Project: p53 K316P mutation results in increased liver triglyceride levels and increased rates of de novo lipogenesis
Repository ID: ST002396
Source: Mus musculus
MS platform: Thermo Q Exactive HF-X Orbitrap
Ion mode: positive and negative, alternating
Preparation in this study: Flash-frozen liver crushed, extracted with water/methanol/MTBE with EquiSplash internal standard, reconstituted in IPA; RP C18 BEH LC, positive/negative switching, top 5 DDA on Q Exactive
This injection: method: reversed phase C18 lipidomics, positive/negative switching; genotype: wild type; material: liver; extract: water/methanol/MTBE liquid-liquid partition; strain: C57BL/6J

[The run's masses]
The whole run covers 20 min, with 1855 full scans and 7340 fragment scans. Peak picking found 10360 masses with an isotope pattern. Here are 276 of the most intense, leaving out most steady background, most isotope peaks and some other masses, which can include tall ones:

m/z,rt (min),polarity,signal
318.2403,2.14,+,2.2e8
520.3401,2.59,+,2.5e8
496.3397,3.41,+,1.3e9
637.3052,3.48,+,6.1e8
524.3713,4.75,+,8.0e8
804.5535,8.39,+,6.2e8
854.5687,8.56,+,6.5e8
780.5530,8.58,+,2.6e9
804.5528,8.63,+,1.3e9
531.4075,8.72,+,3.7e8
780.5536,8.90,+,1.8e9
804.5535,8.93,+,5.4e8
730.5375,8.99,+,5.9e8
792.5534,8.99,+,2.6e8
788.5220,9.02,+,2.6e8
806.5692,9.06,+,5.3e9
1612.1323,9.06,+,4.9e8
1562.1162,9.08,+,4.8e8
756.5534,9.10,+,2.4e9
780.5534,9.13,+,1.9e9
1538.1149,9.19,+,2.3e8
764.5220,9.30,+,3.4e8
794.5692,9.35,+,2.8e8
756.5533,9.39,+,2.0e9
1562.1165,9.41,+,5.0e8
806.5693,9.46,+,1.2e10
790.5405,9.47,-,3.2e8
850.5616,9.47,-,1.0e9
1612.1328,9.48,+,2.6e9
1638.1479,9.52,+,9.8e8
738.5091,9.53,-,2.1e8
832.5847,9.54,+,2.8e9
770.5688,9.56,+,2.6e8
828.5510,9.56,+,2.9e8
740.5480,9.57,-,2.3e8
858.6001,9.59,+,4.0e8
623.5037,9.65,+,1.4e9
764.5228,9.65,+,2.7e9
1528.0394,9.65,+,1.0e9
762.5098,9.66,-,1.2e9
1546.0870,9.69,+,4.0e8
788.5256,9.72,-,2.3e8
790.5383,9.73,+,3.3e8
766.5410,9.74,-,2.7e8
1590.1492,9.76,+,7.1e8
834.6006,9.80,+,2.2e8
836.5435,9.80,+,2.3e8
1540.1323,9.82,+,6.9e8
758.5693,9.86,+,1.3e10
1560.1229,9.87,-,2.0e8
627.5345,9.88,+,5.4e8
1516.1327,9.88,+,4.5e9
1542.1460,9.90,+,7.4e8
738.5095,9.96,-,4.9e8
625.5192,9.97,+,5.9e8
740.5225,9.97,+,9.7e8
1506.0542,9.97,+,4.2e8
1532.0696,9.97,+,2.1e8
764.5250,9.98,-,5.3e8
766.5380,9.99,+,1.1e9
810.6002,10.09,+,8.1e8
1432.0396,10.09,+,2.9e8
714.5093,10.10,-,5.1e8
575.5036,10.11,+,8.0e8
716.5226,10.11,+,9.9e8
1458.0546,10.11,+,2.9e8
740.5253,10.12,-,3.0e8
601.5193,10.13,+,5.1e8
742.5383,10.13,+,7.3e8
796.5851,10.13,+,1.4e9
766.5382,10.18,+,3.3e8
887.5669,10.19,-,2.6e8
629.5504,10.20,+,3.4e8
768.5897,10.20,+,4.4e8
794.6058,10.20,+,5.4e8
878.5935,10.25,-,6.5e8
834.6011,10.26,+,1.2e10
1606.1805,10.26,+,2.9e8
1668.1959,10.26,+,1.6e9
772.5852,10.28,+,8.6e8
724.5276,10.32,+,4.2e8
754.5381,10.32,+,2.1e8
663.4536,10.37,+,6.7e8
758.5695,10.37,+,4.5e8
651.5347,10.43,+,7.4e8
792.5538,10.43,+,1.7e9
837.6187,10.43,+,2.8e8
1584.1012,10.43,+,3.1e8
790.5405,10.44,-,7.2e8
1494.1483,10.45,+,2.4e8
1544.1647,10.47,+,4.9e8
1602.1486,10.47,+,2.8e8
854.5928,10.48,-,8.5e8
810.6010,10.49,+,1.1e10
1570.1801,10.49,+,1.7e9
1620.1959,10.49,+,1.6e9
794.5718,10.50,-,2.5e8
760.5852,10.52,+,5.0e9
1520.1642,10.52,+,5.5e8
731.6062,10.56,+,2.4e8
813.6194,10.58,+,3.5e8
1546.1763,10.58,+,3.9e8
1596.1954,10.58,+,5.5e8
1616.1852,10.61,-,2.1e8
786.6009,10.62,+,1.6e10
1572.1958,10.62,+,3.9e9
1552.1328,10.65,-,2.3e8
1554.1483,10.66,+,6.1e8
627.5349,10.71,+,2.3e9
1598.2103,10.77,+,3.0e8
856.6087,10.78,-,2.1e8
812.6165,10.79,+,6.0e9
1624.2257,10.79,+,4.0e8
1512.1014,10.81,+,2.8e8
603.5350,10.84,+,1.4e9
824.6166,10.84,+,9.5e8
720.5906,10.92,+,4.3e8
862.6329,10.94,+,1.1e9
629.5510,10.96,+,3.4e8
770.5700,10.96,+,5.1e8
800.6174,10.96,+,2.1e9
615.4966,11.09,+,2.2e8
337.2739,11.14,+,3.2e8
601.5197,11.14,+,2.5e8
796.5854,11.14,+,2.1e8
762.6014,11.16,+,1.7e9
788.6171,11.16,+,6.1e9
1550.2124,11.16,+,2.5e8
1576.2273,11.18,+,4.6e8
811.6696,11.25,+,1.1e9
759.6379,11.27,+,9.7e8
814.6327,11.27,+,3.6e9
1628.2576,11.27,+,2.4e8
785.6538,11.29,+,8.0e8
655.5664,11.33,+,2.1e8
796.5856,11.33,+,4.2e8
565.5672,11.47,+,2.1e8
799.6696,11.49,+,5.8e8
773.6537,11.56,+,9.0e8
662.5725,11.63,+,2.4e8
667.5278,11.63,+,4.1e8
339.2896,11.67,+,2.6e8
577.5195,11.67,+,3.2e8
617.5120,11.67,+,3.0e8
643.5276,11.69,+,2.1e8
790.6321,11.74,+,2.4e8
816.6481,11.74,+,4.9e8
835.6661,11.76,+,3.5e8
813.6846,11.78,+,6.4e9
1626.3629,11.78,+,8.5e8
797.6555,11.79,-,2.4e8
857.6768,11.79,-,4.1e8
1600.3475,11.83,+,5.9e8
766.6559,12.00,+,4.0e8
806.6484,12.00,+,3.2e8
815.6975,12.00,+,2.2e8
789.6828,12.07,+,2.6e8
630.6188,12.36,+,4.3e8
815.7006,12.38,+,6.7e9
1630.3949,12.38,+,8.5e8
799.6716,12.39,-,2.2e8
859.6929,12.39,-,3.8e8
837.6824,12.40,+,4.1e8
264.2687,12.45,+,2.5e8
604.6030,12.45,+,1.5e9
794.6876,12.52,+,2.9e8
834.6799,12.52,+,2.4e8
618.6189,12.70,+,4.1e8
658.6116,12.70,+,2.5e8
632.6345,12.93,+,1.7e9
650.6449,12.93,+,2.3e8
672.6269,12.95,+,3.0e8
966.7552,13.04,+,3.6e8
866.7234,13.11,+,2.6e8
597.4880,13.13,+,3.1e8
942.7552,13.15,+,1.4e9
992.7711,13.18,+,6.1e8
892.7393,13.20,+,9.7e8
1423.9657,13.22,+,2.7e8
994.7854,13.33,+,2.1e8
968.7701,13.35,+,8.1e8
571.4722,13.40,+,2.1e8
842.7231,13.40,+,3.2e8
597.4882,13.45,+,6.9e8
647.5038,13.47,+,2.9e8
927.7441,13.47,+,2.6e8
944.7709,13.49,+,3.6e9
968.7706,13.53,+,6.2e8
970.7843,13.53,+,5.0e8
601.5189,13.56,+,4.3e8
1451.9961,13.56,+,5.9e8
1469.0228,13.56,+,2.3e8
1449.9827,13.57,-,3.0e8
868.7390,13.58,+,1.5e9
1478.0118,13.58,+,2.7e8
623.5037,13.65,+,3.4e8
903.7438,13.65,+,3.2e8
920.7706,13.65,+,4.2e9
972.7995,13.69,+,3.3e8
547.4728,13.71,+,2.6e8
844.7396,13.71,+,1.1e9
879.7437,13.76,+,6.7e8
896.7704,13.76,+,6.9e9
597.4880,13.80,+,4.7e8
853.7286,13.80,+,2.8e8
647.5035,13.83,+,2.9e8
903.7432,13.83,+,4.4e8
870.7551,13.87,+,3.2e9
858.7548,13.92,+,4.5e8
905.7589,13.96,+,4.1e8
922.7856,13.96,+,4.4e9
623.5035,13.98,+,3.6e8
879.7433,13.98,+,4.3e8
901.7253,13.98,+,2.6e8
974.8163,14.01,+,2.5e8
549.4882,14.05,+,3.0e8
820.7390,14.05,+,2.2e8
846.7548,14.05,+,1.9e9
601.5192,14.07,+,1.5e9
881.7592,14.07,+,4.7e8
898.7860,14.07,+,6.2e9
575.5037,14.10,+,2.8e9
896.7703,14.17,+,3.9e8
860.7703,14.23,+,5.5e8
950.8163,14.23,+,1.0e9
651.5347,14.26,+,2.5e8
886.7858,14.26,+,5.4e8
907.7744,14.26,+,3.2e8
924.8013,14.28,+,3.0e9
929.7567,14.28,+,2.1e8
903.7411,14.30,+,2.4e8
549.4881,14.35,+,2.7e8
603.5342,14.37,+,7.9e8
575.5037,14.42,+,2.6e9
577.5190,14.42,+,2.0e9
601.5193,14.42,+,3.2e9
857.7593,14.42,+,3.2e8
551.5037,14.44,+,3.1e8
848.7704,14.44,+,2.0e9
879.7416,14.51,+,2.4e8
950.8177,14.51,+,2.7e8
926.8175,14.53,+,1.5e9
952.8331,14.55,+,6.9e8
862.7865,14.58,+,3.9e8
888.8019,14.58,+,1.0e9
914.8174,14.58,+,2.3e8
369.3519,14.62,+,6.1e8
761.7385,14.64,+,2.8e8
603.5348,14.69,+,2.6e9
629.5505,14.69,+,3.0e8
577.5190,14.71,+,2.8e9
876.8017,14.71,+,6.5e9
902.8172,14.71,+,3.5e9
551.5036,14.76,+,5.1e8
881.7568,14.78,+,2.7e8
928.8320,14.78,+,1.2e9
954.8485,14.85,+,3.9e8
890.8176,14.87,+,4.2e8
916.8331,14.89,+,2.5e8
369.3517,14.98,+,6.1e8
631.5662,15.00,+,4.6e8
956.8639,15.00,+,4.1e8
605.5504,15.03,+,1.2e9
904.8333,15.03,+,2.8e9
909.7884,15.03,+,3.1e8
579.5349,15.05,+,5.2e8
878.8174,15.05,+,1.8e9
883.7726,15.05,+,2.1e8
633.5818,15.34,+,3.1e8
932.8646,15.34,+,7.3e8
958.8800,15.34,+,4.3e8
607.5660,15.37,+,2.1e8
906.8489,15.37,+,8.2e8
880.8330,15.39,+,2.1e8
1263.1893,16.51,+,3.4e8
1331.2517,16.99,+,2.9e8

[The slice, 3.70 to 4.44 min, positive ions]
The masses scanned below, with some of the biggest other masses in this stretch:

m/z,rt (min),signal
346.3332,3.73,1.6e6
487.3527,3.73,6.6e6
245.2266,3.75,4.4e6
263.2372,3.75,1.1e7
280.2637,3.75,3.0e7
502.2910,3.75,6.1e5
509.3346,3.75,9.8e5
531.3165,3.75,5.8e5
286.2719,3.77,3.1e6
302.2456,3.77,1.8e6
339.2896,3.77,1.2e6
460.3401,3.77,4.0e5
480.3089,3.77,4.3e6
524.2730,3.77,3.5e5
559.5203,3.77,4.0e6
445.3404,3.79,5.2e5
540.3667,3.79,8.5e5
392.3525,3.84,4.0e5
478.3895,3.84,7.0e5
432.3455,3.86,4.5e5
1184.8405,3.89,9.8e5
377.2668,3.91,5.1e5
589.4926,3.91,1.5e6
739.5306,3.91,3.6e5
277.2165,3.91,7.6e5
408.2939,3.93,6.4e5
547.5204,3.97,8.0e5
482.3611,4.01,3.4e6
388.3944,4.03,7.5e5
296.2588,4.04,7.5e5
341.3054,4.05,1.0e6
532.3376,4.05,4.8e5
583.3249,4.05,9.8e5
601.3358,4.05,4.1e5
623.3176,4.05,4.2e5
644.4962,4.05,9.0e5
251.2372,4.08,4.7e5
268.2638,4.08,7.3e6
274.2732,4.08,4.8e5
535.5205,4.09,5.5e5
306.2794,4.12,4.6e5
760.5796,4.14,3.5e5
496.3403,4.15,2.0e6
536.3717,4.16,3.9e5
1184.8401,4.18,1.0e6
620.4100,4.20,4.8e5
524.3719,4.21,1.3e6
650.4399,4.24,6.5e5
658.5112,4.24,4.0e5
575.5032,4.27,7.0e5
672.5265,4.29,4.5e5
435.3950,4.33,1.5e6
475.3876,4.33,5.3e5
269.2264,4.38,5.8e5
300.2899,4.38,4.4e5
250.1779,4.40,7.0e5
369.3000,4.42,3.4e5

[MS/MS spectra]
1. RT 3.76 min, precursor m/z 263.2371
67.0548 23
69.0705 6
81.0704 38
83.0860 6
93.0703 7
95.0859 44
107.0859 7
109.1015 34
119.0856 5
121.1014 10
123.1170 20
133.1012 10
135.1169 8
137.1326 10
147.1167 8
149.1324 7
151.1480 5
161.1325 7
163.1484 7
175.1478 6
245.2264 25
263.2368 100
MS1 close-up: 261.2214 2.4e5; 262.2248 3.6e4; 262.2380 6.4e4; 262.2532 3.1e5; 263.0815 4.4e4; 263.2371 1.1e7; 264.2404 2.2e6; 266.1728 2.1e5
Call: Composition C18H31O+; not identified further. (p = 1.00).
Annotated peaks:
67.0548 C5H7+
69.0705 C5H9+
81.0704 C6H9+
83.0860 C6H11+
93.0703 C7H9+
95.0859 C7H11+
107.0859 C8H11+
109.1015 C8H13+
119.0856 C9H11+
121.1014 C9H13+
123.1170 C9H15+
133.1012 C10H13+
135.1169 C10H15+
137.1326 C10H17+
147.1167 C11H15+
149.1324 C11H17+
151.1480 C11H19+
161.1325 C12H17+
163.1484 C12H19+
175.1478 C13H19+ (loss of C5H12O)
245.2264 C18H29+ (loss of H2O)
263.2368 C18H31O+ precursor

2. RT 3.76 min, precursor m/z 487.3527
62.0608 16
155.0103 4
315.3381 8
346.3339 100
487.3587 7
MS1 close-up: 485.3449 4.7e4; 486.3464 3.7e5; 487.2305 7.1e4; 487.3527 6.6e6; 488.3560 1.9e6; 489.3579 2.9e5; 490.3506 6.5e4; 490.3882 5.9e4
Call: Neutral losses: C2H8NO4P to 346.3339. Fragments with one fitting formula: 62.0608 C2H8NO+.

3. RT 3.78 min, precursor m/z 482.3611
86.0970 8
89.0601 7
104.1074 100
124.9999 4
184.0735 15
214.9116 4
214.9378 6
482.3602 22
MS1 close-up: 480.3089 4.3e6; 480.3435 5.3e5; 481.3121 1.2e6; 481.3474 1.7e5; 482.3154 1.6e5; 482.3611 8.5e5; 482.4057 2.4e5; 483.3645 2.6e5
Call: C24H52NO6P, seen as [M+H]+: LPC O-16:0. Branching and the place of the chain on the backbone are not determined.
Annotated peaks:
86.0970 C5H12N+
104.1074 C5H14NO+
124.9999 C2H6O4P+
184.0735 C5H15NO4P+
482.3602 C24H53NO6P+ precursor

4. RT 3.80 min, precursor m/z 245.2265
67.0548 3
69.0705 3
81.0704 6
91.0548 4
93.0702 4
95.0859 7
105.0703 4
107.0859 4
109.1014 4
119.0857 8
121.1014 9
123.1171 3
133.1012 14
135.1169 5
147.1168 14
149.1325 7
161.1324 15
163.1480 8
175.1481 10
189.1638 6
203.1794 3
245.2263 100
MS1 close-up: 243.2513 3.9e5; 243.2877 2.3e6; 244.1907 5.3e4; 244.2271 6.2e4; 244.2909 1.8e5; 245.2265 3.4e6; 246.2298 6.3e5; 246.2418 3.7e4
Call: Composition C18H29+; not identified further. Possibly formed in the source. (p = 1.00).
Annotated peaks:
67.0548 C5H7+
69.0705 C5H9+
81.0704 C6H9+
91.0548 C7H7+
93.0702 C7H9+
95.0859 C7H11+
105.0703 C8H9+
107.0859 C8H11+
109.1014 C8H13+
119.0857 C9H11+
121.1014 C9H13+
123.1171 C9H15+
133.1012 C10H13+
135.1169 C10H15+
147.1168 C11H15+ (loss of C7H14)
149.1325 C11H17+ (loss of C7H12)
161.1324 C12H17+ (loss of C6H12)
163.1480 C12H19+ (loss of C6H10)
175.1481 C13H19+ (loss of C5H10)
189.1638 C14H21+ (loss of C4H8)
203.1794 C15H23+ (loss of C3H6)
245.2263 C18H29+ precursor

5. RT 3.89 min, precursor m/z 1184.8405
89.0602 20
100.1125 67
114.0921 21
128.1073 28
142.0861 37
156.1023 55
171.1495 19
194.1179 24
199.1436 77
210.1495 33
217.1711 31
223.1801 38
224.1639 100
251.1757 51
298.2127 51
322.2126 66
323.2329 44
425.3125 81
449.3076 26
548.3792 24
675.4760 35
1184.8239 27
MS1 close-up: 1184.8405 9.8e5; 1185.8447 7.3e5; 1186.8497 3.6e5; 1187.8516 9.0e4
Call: Composition C62H110N11O11+; not identified further. (p = 0.92).
Annotated peaks:
100.1125 C6H14N+
114.0921 C6H12NO+
128.1073 C7H14NO+
142.0861 C7H12NO2+
156.1023 C8H14NO2+
171.1495 C9H19N2O+
194.1179 C11H16NO2+
210.1495 C12H20NO2+
217.1711 C14H21N2+
223.1801 C11H21N5+•
224.1639 C11H20N4O+•
251.1757 C14H23N2O2+
298.2127 C15H28N3O3+
449.3076 C30H41O3+

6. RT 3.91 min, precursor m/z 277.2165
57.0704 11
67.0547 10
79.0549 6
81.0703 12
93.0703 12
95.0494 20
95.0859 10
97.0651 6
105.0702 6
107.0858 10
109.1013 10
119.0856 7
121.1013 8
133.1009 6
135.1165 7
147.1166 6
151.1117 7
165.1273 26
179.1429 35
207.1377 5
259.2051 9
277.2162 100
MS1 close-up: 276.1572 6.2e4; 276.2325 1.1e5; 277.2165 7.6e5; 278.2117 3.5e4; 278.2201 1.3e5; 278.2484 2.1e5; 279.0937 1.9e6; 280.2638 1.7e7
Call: Composition C18H29O2+; not identified further. Possibly formed in the source. (p = 1.00).
Annotated peaks:
57.0704 C4H9+
67.0547 C5H7+
79.0549 C6H7+
81.0703 C6H9+
93.0703 C7H9+
95.0494 C6H7O+
95.0859 C7H11+
97.0651 C6H9O+
105.0702 C8H9+
107.0858 C8H11+
109.1013 C8H13+
119.0856 C9H11+
121.1013 C9H13+
133.1009 C10H13+
135.1165 C10H15+
147.1166 C11H15+
151.1117 C10H15O+
165.1273 C11H17O+
179.1429 C12H19O+ (loss of C6H10O)
277.2162 C18H29O2+ precursor

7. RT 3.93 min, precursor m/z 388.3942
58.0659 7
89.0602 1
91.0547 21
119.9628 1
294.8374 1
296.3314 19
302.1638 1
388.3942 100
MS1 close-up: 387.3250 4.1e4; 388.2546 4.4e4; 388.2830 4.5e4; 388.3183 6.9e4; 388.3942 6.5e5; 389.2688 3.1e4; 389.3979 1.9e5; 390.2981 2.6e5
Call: Composition C27H50N+; not identified further. (p = 1.00). Likely class: Benzene and substituted derivatives.
Annotated peaks:
58.0659 C3H8N+
91.0547 C7H7+
296.3314 C20H42N+ (loss of C7H8)
388.3942 C27H50N+ precursor

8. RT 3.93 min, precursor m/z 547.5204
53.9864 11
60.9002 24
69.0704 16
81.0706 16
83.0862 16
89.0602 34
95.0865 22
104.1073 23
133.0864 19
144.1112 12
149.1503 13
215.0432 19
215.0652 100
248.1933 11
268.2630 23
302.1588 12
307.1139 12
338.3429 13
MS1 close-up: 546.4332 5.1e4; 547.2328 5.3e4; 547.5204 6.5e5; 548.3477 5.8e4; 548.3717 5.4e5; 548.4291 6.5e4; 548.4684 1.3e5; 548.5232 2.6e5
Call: Fragments with one fitting formula: 133.0864 C6H13O3+, 104.1073 C5H14NO+, 95.0865 C7H11+, 89.0602 C4H9O2+, 83.0862 C6H11+, 81.0706 C6H9+, 69.0704 C5H9+.

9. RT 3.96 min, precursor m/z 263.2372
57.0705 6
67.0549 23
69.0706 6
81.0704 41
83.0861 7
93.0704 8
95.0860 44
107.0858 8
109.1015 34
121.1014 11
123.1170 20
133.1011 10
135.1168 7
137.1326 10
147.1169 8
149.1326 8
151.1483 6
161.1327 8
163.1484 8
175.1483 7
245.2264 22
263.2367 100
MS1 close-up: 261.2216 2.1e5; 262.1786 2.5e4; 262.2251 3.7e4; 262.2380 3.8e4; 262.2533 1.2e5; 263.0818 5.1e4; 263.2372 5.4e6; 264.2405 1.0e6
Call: Composition C18H31O+; not identified further. (p = 1.00).
Annotated peaks:
57.0705 C4H9+
67.0549 C5H7+
69.0706 C5H9+
81.0704 C6H9+
83.0861 C6H11+
93.0704 C7H9+
95.0860 C7H11+
107.0858 C8H11+
109.1015 C8H13+
121.1014 C9H13+
123.1170 C9H15+
133.1011 C10H13+
135.1168 C10H15+
137.1326 C10H17+
147.1169 C11H15+
149.1326 C11H17+
151.1483 C11H19+
161.1327 C12H17+
163.1484 C12H19+
175.1483 C13H19+ (loss of C5H12O)
245.2264 C18H29+ (loss of H2O)
263.2367 C18H31O+ precursor

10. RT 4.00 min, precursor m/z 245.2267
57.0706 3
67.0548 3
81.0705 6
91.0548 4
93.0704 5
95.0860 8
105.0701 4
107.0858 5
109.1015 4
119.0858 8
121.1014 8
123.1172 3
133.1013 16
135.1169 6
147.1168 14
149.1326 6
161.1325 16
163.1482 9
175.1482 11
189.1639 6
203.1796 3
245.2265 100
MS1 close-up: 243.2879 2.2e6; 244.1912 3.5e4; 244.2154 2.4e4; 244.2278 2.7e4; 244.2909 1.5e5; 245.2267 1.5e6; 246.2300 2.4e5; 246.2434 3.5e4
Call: Composition C18H29+; not identified further. Possibly formed in the source. (p = 1.00).
Annotated peaks:
57.0706 C4H9+
67.0548 C5H7+
81.0705 C6H9+
91.0548 C7H7+
93.0704 C7H9+
95.0860 C7H11+
105.0701 C8H9+
107.0858 C8H11+
109.1015 C8H13+
119.0858 C9H11+
121.1014 C9H13+
123.1172 C9H15+
133.1013 C10H13+
135.1169 C10H15+
147.1168 C11H15+ (loss of C7H14)
149.1326 C11H17+ (loss of C7H12)
161.1325 C12H17+ (loss of C6H12)
163.1482 C12H19+ (loss of C6H10)
175.1482 C13H19+ (loss of C5H10)
189.1639 C14H21+ (loss of C4H8)
203.1796 C15H23+ (loss of C3H6)
245.2265 C18H29+ precursor

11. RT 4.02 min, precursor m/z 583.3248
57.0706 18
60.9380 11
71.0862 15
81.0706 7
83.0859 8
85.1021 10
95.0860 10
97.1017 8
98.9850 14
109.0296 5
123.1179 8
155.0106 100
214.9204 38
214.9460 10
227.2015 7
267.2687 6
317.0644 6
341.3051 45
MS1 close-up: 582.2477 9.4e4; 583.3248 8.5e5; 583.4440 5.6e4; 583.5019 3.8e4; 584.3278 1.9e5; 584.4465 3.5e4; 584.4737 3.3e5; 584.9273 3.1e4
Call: Tentatively the lipid LPI 18:0 (C27H53O12P, [M+H-H2O]+). (p = 0.68).
Annotated peaks:
57.0706 C4H9+
71.0862 C5H11+
81.0706 C6H9+
83.0859 C6H11+
85.1021 C6H13+
95.0860 C7H11+
97.1017 C7H13+
98.9850 H4O4P+
109.0296 C6H5O2+
123.1179 C9H15+
155.0106 C3H8O5P+
227.2015 C14H27O2+
267.2687 C18H35O+
317.0644 C9H18O10P+
341.3051 C21H41O3+

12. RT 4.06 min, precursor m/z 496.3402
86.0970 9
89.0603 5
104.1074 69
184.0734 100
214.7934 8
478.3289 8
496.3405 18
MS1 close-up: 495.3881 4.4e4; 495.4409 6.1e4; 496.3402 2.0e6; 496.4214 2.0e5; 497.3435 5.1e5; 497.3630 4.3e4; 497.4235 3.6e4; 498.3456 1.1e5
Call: lysophosphatidylcholine; LPC 16:0; C24H50NO7P; [M+H]+. The spectrum gives chain length, not branching or attachment site.
Annotated peaks:
86.0970 C5H12N+
104.1074 C5H14NO+
184.0734 C5H15NO4P+
496.3405 C24H51NO7P+ precursor

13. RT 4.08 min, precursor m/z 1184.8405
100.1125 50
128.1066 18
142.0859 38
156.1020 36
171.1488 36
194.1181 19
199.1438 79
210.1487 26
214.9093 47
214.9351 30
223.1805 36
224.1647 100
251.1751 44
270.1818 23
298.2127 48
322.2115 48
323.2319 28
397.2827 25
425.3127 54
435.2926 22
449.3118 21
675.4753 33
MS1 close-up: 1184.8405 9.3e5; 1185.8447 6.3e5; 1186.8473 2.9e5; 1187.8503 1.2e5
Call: Composition C62H110N11O11+; not identified further. (p = 0.92).
Annotated peaks:
100.1125 C6H14N+
128.1066 C7H14NO+
142.0859 C7H12NO2+
156.1020 C8H14NO2+
194.1181 C11H16NO2+
223.1805 C13H23N2O+
224.1647 C13H22NO2+
251.1751 C12H21N5O+•
270.1818 C13H24N3O3+
298.2127 C15H28N3O3+
322.2115 C13H24N9O+
323.2319 C14H27N8O+

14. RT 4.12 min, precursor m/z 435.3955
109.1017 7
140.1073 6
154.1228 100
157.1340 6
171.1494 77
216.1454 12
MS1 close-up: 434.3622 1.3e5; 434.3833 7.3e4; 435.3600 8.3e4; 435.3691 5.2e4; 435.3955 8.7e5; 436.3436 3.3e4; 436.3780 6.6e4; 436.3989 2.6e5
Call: Composition C27H51N2O2+; not identified further. (p = 1.00).
Annotated peaks:
109.1017 C8H13+
140.1073 C8H14NO+
154.1228 C9H16NO+
157.1340 C8H17N2O+
171.1494 C9H19N2O+

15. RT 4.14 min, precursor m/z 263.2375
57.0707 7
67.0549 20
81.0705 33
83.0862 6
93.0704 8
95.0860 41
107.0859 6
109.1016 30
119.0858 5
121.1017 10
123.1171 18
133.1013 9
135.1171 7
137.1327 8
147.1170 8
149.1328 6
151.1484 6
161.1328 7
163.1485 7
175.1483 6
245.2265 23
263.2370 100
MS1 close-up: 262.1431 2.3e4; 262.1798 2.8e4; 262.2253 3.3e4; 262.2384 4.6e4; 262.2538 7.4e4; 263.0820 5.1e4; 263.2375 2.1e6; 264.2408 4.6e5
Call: Composition C18H31O+; not identified further. (p = 1.00). Likely class: Fatty Acyls.
Annotated peaks:
57.0707 C4H9+
67.0549 C5H7+
81.0705 C6H9+
83.0862 C6H11+
93.0704 C7H9+
95.0860 C7H11+
107.0859 C8H11+
109.1016 C8H13+
119.0858 C9H11+
121.1017 C9H13+
123.1171 C9H15+
133.1013 C10H13+
135.1171 C10H15+
137.1327 C10H17+
147.1170 C11H15+
149.1328 C11H17+
151.1484 C11H19+
161.1328 C12H17+
163.1485 C12H19+
175.1483 C13H19+ (loss of C5H12O)
245.2265 C18H29+ (loss of H2O)
263.2370 C18H31O+ precursor

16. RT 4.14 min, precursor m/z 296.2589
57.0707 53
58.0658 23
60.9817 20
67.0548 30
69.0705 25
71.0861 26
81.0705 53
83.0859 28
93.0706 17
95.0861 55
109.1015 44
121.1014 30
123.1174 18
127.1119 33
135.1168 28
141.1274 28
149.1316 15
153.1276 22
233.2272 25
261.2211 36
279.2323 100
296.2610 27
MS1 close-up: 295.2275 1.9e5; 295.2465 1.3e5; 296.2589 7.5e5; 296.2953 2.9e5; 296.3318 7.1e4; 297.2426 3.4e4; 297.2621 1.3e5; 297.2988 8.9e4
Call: Composition C18H34NO2+; not identified further. (p = 1.00).
Annotated peaks:
57.0707 C4H9+
58.0658 C3H8N+
67.0548 C5H7+
69.0705 C5H9+
71.0861 C5H11+
81.0705 C6H9+
83.0859 C6H11+
93.0706 C7H9+
95.0861 C7H11+
109.1015 C8H13+
121.1014 C9H13+
123.1174 C9H15+
127.1119 C8H15O+
135.1168 C10H15+
141.1274 C9H17O+
153.1276 C10H17O+
233.2272 C17H29+ (loss of CH5NO2)
279.2323 C18H31O2+ (loss of NH3)
296.2610 C18H34NO2+ precursor

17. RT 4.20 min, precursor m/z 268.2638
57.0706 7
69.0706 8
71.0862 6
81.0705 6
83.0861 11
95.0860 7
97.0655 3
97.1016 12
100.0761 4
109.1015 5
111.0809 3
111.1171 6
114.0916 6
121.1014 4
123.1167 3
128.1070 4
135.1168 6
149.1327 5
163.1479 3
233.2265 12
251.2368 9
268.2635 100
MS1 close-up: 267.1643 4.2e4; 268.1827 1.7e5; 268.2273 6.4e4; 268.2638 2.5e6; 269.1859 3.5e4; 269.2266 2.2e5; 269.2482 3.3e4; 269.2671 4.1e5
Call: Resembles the [M+H]+ spectrum of FA 18:1 amide (m/z 282.2791); the precursor differs by -CH2. Likely C17H33NO, observed as [M+H]+. Reads as one CH2 fewer (demethylated form or lower homolog).
Annotated peaks:
57.0706 C4H9+
69.0706 C5H9+
71.0862 C5H11+
81.0705 C6H9+
83.0861 C6H11+
95.0860 C7H11+
97.0655 C6H9O+
97.1016 C7H13+
100.0761 C5H10NO+
109.1015 C8H13+
111.0809 C7H11O+
111.1171 C8H15+
114.0916 C6H12NO+
121.1014 C9H13+
123.1167 C9H15+
128.1070 C7H14NO+
135.1168 C10H15+
233.2265 C17H29+ (loss of H2O + NH3)
268.2635 C17H34NO+ precursor

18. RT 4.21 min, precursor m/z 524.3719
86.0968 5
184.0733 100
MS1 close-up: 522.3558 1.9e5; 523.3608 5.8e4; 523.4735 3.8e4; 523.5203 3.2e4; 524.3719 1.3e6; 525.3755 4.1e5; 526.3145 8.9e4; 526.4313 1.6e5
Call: Level 3: LPC 18:0 | C26H54NO7P | [M+H]+.
Annotated peaks:
86.0968 C5H12N+
184.0733 C5H15NO4P+

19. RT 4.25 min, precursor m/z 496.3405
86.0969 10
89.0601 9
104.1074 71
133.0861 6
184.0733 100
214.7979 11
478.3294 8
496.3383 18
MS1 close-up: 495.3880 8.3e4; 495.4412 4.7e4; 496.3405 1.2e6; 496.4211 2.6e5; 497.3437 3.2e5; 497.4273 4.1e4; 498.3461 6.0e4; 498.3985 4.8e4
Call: Fragments are those of a lysophosphatidylcholine. Mass fits LPC 16:0, C24H50NO7P, as [M+H]+. Branching and the place of the chain on the backbone are not determined.
Annotated peaks:
86.0969 C5H12N+
104.1074 C5H14NO+
184.0733 C5H15NO4P+
478.3294 C24H49NO6P+ (loss of H2O)
496.3383 C24H51NO7P+ precursor

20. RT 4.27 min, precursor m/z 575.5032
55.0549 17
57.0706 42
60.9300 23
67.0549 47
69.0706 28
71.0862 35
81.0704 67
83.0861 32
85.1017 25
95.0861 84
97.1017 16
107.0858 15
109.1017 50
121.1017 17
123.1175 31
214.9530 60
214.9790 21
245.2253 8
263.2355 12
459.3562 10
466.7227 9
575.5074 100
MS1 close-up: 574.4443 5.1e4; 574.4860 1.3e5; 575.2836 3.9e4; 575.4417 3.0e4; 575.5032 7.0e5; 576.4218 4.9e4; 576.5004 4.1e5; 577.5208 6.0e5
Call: C37H67O4+; most likely C37H68O5 as [M+H-H2O]+. No structure assigned. (p = 0.72).
Annotated peaks:
55.0549 C4H7+
57.0706 C4H9+
67.0549 C5H7+
69.0706 C5H9+
71.0862 C5H11+
81.0704 C6H9+
83.0861 C6H11+
85.1017 C6H13+
95.0861 C7H11+
97.1017 C7H13+
107.0858 C8H11+
109.1017 C8H13+
121.1017 C9H13+
123.1175 C9H15+
575.5074 C37H67O4+ precursor

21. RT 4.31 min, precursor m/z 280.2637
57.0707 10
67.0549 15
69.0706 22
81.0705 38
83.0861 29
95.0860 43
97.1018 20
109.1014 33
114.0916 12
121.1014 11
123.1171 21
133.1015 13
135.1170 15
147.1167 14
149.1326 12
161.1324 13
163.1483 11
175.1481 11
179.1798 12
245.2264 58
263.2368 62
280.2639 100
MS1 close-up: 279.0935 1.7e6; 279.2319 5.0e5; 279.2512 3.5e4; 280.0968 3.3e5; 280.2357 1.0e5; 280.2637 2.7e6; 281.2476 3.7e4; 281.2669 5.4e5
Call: Composition C18H34NO+; not identified further. Possibly formed in the source. (p = 0.96).
Annotated peaks:
57.0707 C4H9+
67.0549 C5H7+
69.0706 C5H9+
81.0705 C6H9+
83.0861 C6H11+
95.0860 C7H11+
97.1018 C7H13+
109.1014 C8H13+
114.0916 C6H12NO+
121.1014 C9H13+
123.1171 C9H15+
133.1015 C10H13+
135.1170 C10H15+
147.1167 C11H15+
149.1326 C11H17+
163.1483 C12H19+
179.1798 C13H23+
245.2264 C18H29+ (loss of H2O + NH3)
263.2368 C18H31O+ (loss of NH3)
280.2639 C18H34NO+ precursor

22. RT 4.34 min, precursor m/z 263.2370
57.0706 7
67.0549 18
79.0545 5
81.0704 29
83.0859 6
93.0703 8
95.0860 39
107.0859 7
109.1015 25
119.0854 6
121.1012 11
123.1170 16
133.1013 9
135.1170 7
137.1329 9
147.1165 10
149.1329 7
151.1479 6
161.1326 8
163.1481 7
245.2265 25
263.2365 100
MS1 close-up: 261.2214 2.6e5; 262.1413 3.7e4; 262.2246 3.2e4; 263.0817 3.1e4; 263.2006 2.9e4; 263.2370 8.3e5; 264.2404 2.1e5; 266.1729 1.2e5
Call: Composition C18H31O+; not identified further. (p = 1.00).
Annotated peaks:
57.0706 C4H9+
67.0549 C5H7+
79.0545 C6H7+
81.0704 C6H9+
83.0859 C6H11+
93.0703 C7H9+
95.0860 C7H11+
107.0859 C8H11+
109.1015 C8H13+
119.0854 C9H11+
121.1012 C9H13+
123.1170 C9H15+
133.1013 C10H13+
135.1170 C10H15+
137.1329 C10H17+
147.1165 C11H15+
149.1329 C11H17+
151.1479 C11H19+
161.1326 C12H17+
163.1481 C12H19+
245.2265 C18H29+ (loss of H2O)
263.2365 C18H31O+ precursor

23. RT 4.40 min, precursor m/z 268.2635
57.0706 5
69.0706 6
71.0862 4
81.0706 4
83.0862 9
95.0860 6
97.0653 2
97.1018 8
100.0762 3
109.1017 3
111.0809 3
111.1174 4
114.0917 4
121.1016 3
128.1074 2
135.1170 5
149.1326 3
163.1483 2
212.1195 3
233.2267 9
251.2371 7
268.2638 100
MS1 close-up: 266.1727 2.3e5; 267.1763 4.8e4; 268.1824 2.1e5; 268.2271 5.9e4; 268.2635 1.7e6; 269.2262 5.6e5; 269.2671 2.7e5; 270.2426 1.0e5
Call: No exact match. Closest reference: FA 18:1 amide ([M+H]+ 282.2791), shifted by -14.0157 (-CH2). Ion C17H34NO+, neutral C17H33NO. Suggests one CH2 fewer (demethylated form or lower homolog).
Annotated peaks:
57.0706 C4H9+
69.0706 C5H9+
71.0862 C5H11+
81.0706 C6H9+
83.0862 C6H11+
95.0860 C7H11+
97.0653 C6H9O+
97.1018 C7H13+
100.0762 C5H10NO+
109.1017 C8H13+
111.0809 C7H11O+
111.1174 C8H15+
114.0917 C6H12NO+
121.1016 C9H13+
128.1074 C7H14NO+
135.1170 C10H15+
233.2267 C17H29+ (loss of H2O + NH3)
251.2371 C17H31O+ (loss of NH3)
268.2638 C17H34NO+ precursor

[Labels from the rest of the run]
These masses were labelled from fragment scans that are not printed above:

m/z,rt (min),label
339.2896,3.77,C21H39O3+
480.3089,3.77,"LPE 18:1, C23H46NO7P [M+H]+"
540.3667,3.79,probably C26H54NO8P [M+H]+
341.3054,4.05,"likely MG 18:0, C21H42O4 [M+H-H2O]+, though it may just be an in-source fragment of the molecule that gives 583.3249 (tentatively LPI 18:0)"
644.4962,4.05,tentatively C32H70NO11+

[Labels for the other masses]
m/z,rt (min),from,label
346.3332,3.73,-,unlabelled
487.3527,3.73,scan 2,unlabelled
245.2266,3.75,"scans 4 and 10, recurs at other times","C18H29+ (perhaps background, or a peak's tail)"
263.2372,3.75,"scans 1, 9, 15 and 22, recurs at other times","C18H31O+ (perhaps background, or a peak's tail)"
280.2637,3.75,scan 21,"C18H34NO+, which with 302.2456 and 559.5203 fits [M+H]+ of C18H33NO"
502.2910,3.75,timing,probably [M+Na]+ of the molecule that gives 480.3089 (LPE 18:1)
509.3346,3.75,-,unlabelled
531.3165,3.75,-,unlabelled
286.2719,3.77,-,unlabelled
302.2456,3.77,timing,probably [M+Na]+ of the molecule that gives 280.2637 (C18H33NO)
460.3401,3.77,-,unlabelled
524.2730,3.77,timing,probably [M+2Na-H]+ of the molecule that gives 480.3089 (LPE 18:1)
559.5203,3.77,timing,probably [2M+H]+ of the molecule that gives 280.2637 (C18H33NO)
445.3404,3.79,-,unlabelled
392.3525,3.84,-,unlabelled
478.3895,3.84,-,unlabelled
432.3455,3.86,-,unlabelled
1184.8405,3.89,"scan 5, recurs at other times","C62H110N11O11+ (perhaps background, or a peak's tail)"
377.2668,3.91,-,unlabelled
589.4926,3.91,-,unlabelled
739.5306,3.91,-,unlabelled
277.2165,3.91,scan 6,C18H29O2+
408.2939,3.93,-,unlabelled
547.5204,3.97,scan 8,unlabelled
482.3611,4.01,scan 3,"putatively LPC O-16:0, C24H52NO6P [M+H]+"
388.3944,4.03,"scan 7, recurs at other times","C27H50N+ (perhaps background, or a peak's tail)"
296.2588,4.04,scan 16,C18H34NO2+
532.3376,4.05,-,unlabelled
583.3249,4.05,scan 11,"tentatively LPI 18:0, C27H53O12P [M+H-H2O]+"
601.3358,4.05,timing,probably [M+H]+ of the molecule that gives 583.3249 (tentatively LPI 18:0)
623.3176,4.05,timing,probably [M+Na]+ of the molecule that gives 583.3249 (tentatively LPI 18:0)
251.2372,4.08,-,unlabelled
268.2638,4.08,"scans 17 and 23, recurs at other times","probably C17H33NO [M+H]+ (perhaps background, or a peak's tail)"
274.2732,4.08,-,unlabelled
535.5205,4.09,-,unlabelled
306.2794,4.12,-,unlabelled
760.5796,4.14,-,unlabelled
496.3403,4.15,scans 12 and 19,"LPC 16:0, C24H50NO7P [M+H]+"
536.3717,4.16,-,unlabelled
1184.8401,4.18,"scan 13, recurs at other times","C62H110N11O11+ (perhaps background, or a peak's tail)"
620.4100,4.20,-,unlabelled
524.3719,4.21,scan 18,"LPC 18:0, C26H54NO7P [M+H]+"
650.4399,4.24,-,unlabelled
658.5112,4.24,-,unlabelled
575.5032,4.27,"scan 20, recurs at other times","probably C37H68O5 [M+H-H2O]+ (perhaps background, or a peak's tail)"
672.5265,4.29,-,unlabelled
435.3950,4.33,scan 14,C27H51N2O2+
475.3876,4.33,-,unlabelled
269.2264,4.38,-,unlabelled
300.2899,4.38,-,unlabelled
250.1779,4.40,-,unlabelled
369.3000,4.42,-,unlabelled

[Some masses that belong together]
- At 3.75 min, 3 masses probably come from one molecule, C18H33NO: 280.2637 [M+H]+, 302.2456 [M+Na]+ and 559.5203 [2M+H]+.
- At 3.77 min, 3 masses probably come from one molecule, LPE 18:1 (C23H46NO7P): 480.3089 [M+H]+, 502.2910 [M+Na]+ and 524.2730 [M+2Na-H]+.
- At 4.05 min, 3 masses probably come from one molecule, tentatively LPI 18:0 (C27H53O12P): 583.3249 [M+H-H2O]+, 601.3358 [M+H]+ and 623.3176 [M+Na]+.